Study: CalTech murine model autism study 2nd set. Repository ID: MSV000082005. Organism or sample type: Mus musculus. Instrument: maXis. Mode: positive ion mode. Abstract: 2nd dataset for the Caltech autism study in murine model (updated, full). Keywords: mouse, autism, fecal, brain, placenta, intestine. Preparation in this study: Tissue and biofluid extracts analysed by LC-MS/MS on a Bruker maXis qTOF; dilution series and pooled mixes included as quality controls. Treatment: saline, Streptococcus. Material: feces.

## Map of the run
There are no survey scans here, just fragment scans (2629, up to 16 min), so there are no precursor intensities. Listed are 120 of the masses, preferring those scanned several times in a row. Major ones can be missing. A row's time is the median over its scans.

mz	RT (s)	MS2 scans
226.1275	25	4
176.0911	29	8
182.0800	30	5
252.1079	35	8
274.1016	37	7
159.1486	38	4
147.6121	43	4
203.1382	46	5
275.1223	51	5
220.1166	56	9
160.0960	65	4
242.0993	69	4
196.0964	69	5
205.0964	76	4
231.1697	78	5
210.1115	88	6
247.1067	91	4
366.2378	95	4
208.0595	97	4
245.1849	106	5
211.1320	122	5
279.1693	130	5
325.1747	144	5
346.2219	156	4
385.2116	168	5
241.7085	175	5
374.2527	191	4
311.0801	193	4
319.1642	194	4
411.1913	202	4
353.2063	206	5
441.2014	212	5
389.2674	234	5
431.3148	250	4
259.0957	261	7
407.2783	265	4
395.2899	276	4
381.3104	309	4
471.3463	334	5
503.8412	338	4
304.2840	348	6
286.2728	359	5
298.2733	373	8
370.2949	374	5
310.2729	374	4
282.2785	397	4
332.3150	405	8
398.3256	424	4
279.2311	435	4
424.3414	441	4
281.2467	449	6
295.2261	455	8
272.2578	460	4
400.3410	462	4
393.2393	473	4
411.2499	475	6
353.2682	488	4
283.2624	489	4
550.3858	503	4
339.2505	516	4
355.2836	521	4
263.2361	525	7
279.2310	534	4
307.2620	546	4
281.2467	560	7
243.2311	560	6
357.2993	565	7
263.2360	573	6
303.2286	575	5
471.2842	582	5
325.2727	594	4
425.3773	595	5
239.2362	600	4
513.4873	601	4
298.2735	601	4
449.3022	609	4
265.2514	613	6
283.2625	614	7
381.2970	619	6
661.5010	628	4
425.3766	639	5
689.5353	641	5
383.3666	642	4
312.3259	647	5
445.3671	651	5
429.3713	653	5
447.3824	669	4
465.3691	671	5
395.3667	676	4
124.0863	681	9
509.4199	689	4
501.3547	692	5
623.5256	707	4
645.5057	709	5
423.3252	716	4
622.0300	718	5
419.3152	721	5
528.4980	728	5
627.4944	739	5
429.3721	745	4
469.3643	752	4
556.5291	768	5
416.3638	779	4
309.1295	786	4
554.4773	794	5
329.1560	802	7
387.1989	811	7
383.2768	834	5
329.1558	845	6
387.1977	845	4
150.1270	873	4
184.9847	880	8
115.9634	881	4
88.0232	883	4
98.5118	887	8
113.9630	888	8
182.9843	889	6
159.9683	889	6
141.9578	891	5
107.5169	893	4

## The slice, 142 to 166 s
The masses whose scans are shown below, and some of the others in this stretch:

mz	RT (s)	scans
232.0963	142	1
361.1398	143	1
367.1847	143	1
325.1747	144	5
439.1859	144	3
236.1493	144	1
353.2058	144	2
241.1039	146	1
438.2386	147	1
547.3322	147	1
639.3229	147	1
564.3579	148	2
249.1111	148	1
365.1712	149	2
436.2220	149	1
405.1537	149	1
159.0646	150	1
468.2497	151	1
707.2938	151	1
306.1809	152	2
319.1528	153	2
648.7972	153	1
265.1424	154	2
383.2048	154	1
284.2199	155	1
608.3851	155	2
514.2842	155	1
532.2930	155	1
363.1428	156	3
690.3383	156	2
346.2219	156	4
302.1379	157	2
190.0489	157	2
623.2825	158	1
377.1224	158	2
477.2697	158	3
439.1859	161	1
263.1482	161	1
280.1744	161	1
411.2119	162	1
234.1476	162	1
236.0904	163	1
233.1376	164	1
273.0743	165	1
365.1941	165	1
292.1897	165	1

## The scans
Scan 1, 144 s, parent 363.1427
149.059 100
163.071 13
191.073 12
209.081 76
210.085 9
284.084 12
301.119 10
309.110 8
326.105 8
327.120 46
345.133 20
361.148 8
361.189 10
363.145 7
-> Likely formula C19H22O7 ([M+H]+, ion C19H23O7+). (p = 0.79).
Peak assignments: 149.059 = C9H9O2+; 209.081 = C11H13O4+; 309.110 = C19H17O4+; 327.120 = C19H19O5+; 345.133 = C19H21O6+; 363.145 = C19H23O7+ (precursor)

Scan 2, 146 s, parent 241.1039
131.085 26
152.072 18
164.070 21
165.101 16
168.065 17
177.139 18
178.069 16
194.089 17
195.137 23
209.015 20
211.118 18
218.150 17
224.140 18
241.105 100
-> Ion formula probably C10H18NaO5+. Another ion of the same compound would help confirm this.

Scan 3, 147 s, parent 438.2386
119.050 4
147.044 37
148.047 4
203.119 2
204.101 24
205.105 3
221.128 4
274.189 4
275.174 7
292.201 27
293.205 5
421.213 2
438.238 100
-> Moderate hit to Dicoumaroyl Spermidine, O=C(C=Cc1ccc(O)cc1)NCCCNCCCCNC(=O)C=Cc1ccc(O)cc1; C25H31N3O4 as [M+H]+. The formula is firmer than the structure. Belongs to Benzene and substituted derivatives.
Peak assignments: 119.050 = C8H7O+; 147.044 = C9H7O2+; 204.101 = C12H14NO2+; 221.128 = C12H17N2O2+; 274.189 = C16H24N3O+; 275.174 = C16H23N2O2+; 292.201 = C16H26N3O2+; 438.238 = C25H32N3O4+ (precursor)

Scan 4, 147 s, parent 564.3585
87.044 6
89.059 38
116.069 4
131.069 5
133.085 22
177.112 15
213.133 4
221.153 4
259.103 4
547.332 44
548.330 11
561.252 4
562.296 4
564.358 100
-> [M+NH4]+ of C24H50O13, probably dodecaethylene glycol, OCCOCCOCCOCCOCCOCCOCCOCCOCCOCCOCCOCCO. (p = 0.83).
Candidates for C24H50O13 [M+NH4]+, with the chance of each: dodecaethylene glycol, OCCOCCOCCOCCOCCOCCOCCOCCOCCOCCOCCOCCO, p=83%; something else, p=17%
Peak assignments: 87.044 = C4H7O2+; 89.059 = C4H9O2+; 133.085 = C6H13O3+; 177.112 = C8H17O4+; 221.153 = C14H21O2+; 547.332 = C24H51O13+; 564.358 = C24H54NO13+ (precursor)

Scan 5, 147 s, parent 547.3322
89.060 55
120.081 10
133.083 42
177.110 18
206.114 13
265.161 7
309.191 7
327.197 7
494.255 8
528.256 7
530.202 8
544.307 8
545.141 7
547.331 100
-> Comes out with scan 4, and together they fit one molecule, C24H50O13, as [M+NH4]+ there and [M+H]+ here. Without that clue: By mass alone: 89.060 C4H9O2+. Commonly read as 89.060 (polyethylene glycol unit), though other structures fit. Formula: undetermined. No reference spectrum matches.

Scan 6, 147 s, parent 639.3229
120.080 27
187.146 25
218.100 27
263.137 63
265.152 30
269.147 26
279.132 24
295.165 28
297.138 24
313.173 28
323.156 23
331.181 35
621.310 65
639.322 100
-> Neutral losses: H2O to 621.310. By mass alone: 120.080 C8H10N+. Commonly read as 120.080 (phenylalanine immonium), though other structures fit. Candidate ion formulas, none certain: C33H48N2NaO9+ 0.36. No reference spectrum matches.

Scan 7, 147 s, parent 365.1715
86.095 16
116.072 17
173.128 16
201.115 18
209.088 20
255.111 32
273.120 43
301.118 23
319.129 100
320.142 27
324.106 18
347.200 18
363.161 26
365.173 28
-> Neutral losses: C2H6O to 319.129. By mass alone: 173.128 C8H17N2O2+. Formula: undetermined. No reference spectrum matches.

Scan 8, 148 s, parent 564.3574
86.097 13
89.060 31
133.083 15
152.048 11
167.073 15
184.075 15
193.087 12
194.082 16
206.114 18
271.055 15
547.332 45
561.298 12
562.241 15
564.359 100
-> Neutral losses: NH3 to 547.332. By mass alone: 89.060 C4H9O2+, 86.097 C5H12N+. Commonly read as 89.060 (polyethylene glycol unit), though other structures fit. Formula: undetermined. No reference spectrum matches.

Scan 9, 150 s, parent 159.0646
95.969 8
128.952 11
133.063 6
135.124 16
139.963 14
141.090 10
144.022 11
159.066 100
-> Ion formula probably C7H11O4+. A better scan would help confirm this.

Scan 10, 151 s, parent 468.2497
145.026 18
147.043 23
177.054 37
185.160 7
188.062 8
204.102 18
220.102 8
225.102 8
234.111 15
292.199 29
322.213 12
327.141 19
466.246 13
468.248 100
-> Likely formula C26H33N3O5 ([M+H]+, ion C26H34N3O5+). (p = 0.81).
Candidates for C26H33N3O5 [M+H]+, with the chance of each: COc1cc(C=CC(=O)NCCCNCCCCNC(=O)C=Cc2ccc(O)cc2)ccc1O, p=14%; COc1cc(C=CC(=O)NCCCCNCCCNC(=O)C=Cc2ccc(O)cc2)ccc1O, p=11%; COc1cc(C=CC(=O)N(CCCN)CCCCNC(=O)C=Cc2ccc(O)cc2)ccc1O, p=5%; COc1cc(C=CC(=O)N(CCCCN)CCCNC(=O)C=Cc2ccc(O)cc2)ccc1O, p=4%; something else, p=66%
Peak assignments: 147.043 = C9H7O2+; 177.054 = C10H9O3+; 188.062 = C15H8+•; 204.102 = C12H14NO2+; 225.102 = C14H13N2O+; 234.111 = C13H16NO3+; 292.199 = C16H26N3O2+; 322.213 = C19H30O4+•

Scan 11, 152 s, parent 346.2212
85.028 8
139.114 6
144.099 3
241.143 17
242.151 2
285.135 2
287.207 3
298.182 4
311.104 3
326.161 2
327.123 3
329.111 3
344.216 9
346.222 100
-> By mass alone: 85.028 C4H5O2+. Formula: undetermined. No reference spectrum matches.

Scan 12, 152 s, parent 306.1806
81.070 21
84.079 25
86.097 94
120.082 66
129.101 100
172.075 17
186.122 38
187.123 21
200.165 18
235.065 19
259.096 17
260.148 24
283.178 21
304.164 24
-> By mass alone: 81.070 C6H9+. Formula: undetermined. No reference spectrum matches.

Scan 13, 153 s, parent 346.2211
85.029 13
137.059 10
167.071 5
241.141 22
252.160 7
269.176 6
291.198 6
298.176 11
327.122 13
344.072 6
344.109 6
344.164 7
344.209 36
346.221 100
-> By mass alone: 85.029 C4H5O2+. Formula: undetermined. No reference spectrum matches.

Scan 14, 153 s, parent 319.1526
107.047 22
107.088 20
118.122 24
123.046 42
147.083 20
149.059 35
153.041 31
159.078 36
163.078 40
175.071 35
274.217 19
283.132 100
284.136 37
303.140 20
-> Likely formula C18H22O5 ([M+H]+, ion C18H23O5+). Some main peaks are unassigned, so the spectrum may be mixed.

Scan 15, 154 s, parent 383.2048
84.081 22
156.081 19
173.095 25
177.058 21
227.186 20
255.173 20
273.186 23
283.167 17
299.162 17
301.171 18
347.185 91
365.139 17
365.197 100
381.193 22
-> By mass alone: 156.081 C11H10N+, 84.081 C5H10N+. Commonly read as 84.081 (lysine or pipecolate immonium), though other structures fit. Formula: undetermined. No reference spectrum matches.

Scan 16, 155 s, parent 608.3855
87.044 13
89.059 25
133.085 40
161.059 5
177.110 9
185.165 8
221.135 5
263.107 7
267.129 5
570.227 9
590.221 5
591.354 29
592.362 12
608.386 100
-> [M+NH4]+ of C26H54O14, probably HO-PEG13-OH, OCCOCCOCCOCCOCCOCCOCCOCCOCCOCCOCCOCCOCCO. (p = 0.83). Class: Organooxygen compounds.
Candidates for C26H54O14 [M+NH4]+, with the chance of each: HO-PEG13-OH, OCCOCCOCCOCCOCCOCCOCCOCCOCCOCCOCCOCCOCCO, p=83%; something else, p=17%
Peak assignments: 87.044 = C4H7O2+; 89.059 = C4H9O2+; 133.085 = C6H13O3+; 161.059 = C10H9O2+; 177.110 = C8H17O4+; 263.107 = C18H15O2+; 591.354 = C26H55O14+; 608.386 = C26H58NO14+ (precursor)

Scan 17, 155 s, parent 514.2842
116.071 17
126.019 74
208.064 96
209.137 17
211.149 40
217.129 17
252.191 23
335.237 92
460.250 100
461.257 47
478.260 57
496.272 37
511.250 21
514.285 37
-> Composition C26H44NO7S+; not identified further. (p = 0.92). Class: Steroids and steroid derivatives.
Candidates for C26H43NO7S [M+H]+, with the chance of each: 7-oxo-taurodeoxycholate, CC(CCC(=O)NCCS(=O)(=O)O)C1CCC2C3C(=O)CC4CC(O)CCC4(C)C3CC(O)C12C, p=15%; CC(CCC(=O)NCCS(=O)(=O)O)C1CCC23C4C(CC(O)C12C)C1(C)CCC(O)CC1CC43O, p=5%; something else, p=80%
Peak assignments: 116.071 = C5H10NO2+; 208.064 = C7H14NO4S+; 209.137 = C9H21O5+; 335.237 = C21H35OS+; 460.250 = C26H38NO4S+; 461.257 = C23H41O7S+; 478.260 = C26H40NO5S+; 496.272 = C26H42NO6S+; 514.285 = C26H44NO7S+ (precursor)

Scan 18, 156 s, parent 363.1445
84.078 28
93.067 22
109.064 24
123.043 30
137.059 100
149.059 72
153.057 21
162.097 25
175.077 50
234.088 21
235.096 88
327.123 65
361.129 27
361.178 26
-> Neutral losses: 2 H2O to 327.123. Formula: undetermined. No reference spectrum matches.

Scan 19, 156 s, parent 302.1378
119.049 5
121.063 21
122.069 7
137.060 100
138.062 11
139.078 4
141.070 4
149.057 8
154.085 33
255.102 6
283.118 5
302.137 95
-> Likely formula C17H19NO4 ([M+H]+, ion C17H20NO4+). (p = 0.94). Class: Phenols.
Candidates for C17H19NO4 [M+H]+, with the chance of each: COc1ccc(CC(=O)NCCc2ccc(O)c(O)c2)cc1, p=27%; O=C(CCc1ccc(O)cc1)NCCc1ccc(O)c(O)c1 (in silico), p=8%; COc1cccc(CC(=O)NCCc2ccc(O)c(O)c2)c1, p=6%; Cc1cccc(OCC(=O)NCCc2ccc(O)c(O)c2)c1, p=5%; something else, p=54%
Peak assignments: 119.049 = C8H7O+; 137.060 = C8H9O2+; 154.085 = C8H12NO2+; 255.102 = C16H15O3+; 302.137 = C17H20NO4+ (precursor)

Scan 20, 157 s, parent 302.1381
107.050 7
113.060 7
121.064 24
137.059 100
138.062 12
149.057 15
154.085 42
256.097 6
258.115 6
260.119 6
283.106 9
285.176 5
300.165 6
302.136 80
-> Likely formula C17H19NO4 ([M+H]+, ion C17H20NO4+). (p = 0.85).
Candidates for C17H19NO4 [M+H]+, with the chance of each: COc1ccc(CC(=O)NCCc2ccc(O)c(O)c2)cc1, p=11%; O=C(CCc1ccc(O)cc1)NCCc1ccc(O)c(O)c1 (in silico), p=5%; something else, p=84%
Peak assignments: 107.050 = C7H7O+; 113.060 = C6H9O2+; 121.064 = C8H9O+; 137.059 = C8H9O2+; 154.085 = C8H12NO2+; 256.097 = C15H14NO3+; 302.136 = C17H20NO4+ (precursor)

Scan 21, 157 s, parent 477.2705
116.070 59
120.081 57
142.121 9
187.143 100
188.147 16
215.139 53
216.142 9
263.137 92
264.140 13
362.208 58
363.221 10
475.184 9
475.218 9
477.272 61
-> Likely formula C24H36N4O6 ([M+H]+, ion C24H37N4O6+). (p = 0.97). Class: Polypeptides.
Candidates for C24H36N4O6 [M+H]+, with the chance of each: CCC(C)C(NC(=O)C(N)C(C)O)C(=O)NC(Cc1ccccc1)C(=O)N1CCCC1C(=O)O (in silico), p=11%; CC(C)CC(NC(=O)C(N)C(C)O)C(=O)NC(Cc1ccccc1)C(=O)N1CCCC1C(=O)O (in silico), p=6%; something else, p=83%
Peak assignments: 116.070 = C5H10NO2+; 120.081 = C8H10N+; 187.143 = C9H19N2O2+; 215.139 = C10H19N2O3+; 263.137 = C14H19N2O3+; 363.221 = C15H31N4O6+; 477.272 = C24H37N4O6+ (precursor)

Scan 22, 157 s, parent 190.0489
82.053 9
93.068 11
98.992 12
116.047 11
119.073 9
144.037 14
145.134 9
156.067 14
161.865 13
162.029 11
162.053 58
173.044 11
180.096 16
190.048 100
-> Composition C10H8NO3+; not identified further. A better scan would help confirm this.

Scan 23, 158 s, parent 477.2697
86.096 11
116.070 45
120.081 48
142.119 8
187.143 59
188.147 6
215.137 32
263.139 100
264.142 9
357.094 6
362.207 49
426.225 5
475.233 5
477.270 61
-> Likely formula C24H36N4O6 ([M+H]+, ion C24H37N4O6+). (p = 0.97). Class: Polypeptides.
Candidates for C24H36N4O6 [M+H]+, with the chance of each: CCC(C)C(NC(=O)C(N)C(C)O)C(=O)NC(Cc1ccccc1)C(=O)N1CCCC1C(=O)O (in silico), p=11%; CC(C)CC(NC(=O)C(N)C(C)O)C(=O)NC(Cc1ccccc1)C(=O)N1CCCC1C(=O)O (in silico), p=6%; something else, p=83%
Peak assignments: 86.096 = C5H12N+; 116.070 = C5H10NO2+; 120.081 = C8H10N+; 187.143 = C9H19N2O2+; 263.139 = C14H19N2O3+; 362.207 = C19H28N3O4+; 477.270 = C24H37N4O6+ (precursor)

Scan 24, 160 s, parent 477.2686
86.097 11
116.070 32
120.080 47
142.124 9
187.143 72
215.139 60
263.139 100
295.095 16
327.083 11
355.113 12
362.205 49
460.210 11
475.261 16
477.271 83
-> Likely formula C24H36N4O6 ([M+H]+, ion C24H37N4O6+). (p = 0.95). Class: Polypeptides.
Candidates for C24H36N4O6 [M+H]+, with the chance of each: CCC(C)C(NC(=O)C(N)C(C)O)C(=O)NC(Cc1ccccc1)C(=O)N1CCCC1C(=O)O (in silico), p=11%; CC(C)CC(NC(=O)C(N)C(C)O)C(=O)NC(Cc1ccccc1)C(=O)N1CCCC1C(=O)O (in silico), p=6%; something else, p=83%
Peak assignments: 86.097 = C5H12N+; 116.070 = C5H10NO2+; 120.080 = C8H10N+; 187.143 = C9H19N2O2+; 263.139 = C14H19N2O3+; 362.205 = C19H28N3O4+; 477.271 = C24H37N4O6+ (precursor)

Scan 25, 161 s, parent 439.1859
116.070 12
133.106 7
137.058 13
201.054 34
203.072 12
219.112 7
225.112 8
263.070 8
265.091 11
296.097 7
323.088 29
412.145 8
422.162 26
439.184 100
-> Ion formula probably C24H27N2O6+.

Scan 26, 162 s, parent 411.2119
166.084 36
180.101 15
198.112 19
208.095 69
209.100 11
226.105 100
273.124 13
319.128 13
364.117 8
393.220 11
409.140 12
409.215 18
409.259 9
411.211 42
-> Formula: undetermined. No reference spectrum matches.

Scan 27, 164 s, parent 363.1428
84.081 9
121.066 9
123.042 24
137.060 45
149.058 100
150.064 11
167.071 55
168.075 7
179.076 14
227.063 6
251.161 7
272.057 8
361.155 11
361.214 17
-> Composition C19H23O7+; not identified further. A better scan would help confirm this. Some main peaks are unassigned, so the spectrum may be mixed.

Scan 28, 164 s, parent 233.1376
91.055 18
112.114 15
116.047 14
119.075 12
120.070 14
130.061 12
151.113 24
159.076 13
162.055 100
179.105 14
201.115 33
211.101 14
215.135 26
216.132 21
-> Ion formula probably C11H21O5+. The call may need more than this one scan. Some main peaks are unassigned, so the spectrum may be mixed.

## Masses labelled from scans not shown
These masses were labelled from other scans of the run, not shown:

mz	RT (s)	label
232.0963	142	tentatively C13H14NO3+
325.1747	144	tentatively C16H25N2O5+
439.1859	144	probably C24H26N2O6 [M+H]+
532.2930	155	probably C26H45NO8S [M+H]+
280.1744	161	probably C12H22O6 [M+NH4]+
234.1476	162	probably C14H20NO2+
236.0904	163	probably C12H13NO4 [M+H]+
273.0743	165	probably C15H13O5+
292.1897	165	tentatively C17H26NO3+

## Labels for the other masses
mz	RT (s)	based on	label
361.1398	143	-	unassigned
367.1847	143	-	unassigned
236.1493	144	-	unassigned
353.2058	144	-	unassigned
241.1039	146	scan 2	tentatively C10H18NaO5+
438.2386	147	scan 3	tentatively Dicoumaroyl Spermidine or an isomer, C25H31N3O4 [M+H]+
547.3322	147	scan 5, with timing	probably [M+H]+ of the molecule that gives 564.3579 (likely dodecaethylene glycol), usually a lab contaminant
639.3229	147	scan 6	unassigned
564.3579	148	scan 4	likely dodecaethylene glycol, C24H50O13 [M+NH4]+, usually a lab contaminant
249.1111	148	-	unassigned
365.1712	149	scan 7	unassigned
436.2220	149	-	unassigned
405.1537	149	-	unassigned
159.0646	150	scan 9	tentatively C7H11O4+
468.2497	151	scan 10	probably C26H33N3O5 [M+H]+
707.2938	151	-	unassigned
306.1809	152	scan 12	unassigned
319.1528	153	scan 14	probably C18H22O5 [M+H]+ (the spectrum may be mixed)
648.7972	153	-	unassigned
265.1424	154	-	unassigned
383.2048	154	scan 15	unassigned
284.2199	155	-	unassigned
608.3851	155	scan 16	likely HO-PEG13-OH, C26H54O14 [M+NH4]+, usually a lab contaminant
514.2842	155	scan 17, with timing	probably [M+H-H2O]+ of the molecule that gives 532.2930 (C26H45NO8S)
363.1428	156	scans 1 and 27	probably C19H22O7 [M+H]+
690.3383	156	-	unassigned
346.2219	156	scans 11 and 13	unassigned
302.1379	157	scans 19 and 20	probably C17H19NO4 [M+H]+
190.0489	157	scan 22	probably C10H8NO3+
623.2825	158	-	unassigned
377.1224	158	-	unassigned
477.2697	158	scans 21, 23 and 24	probably C24H36N4O6 [M+H]+
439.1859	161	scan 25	tentatively C24H27N2O6+
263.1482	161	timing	probably [M+H]+ of the molecule that gives 280.1744 (C12H22O6)
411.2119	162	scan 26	unassigned
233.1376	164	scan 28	tentatively C11H21O5+ (the spectrum may be mixed)
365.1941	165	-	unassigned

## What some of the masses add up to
- At 148 s, 2 masses probably come from one molecule, likely dodecaethylene glycol (C24H50O13), usually a lab contaminant: 564.3579 [M+NH4]+ and 547.3322 [M+H]+.
- At 155 s, 2 masses probably come from one molecule, C26H45NO8S: 532.2930 [M+H]+ and 514.2842 [M+H-H2O]+.
- At 161 s, 2 masses probably come from one molecule, C12H22O6: 280.1744 [M+NH4]+ and 263.1482 [M+H]+.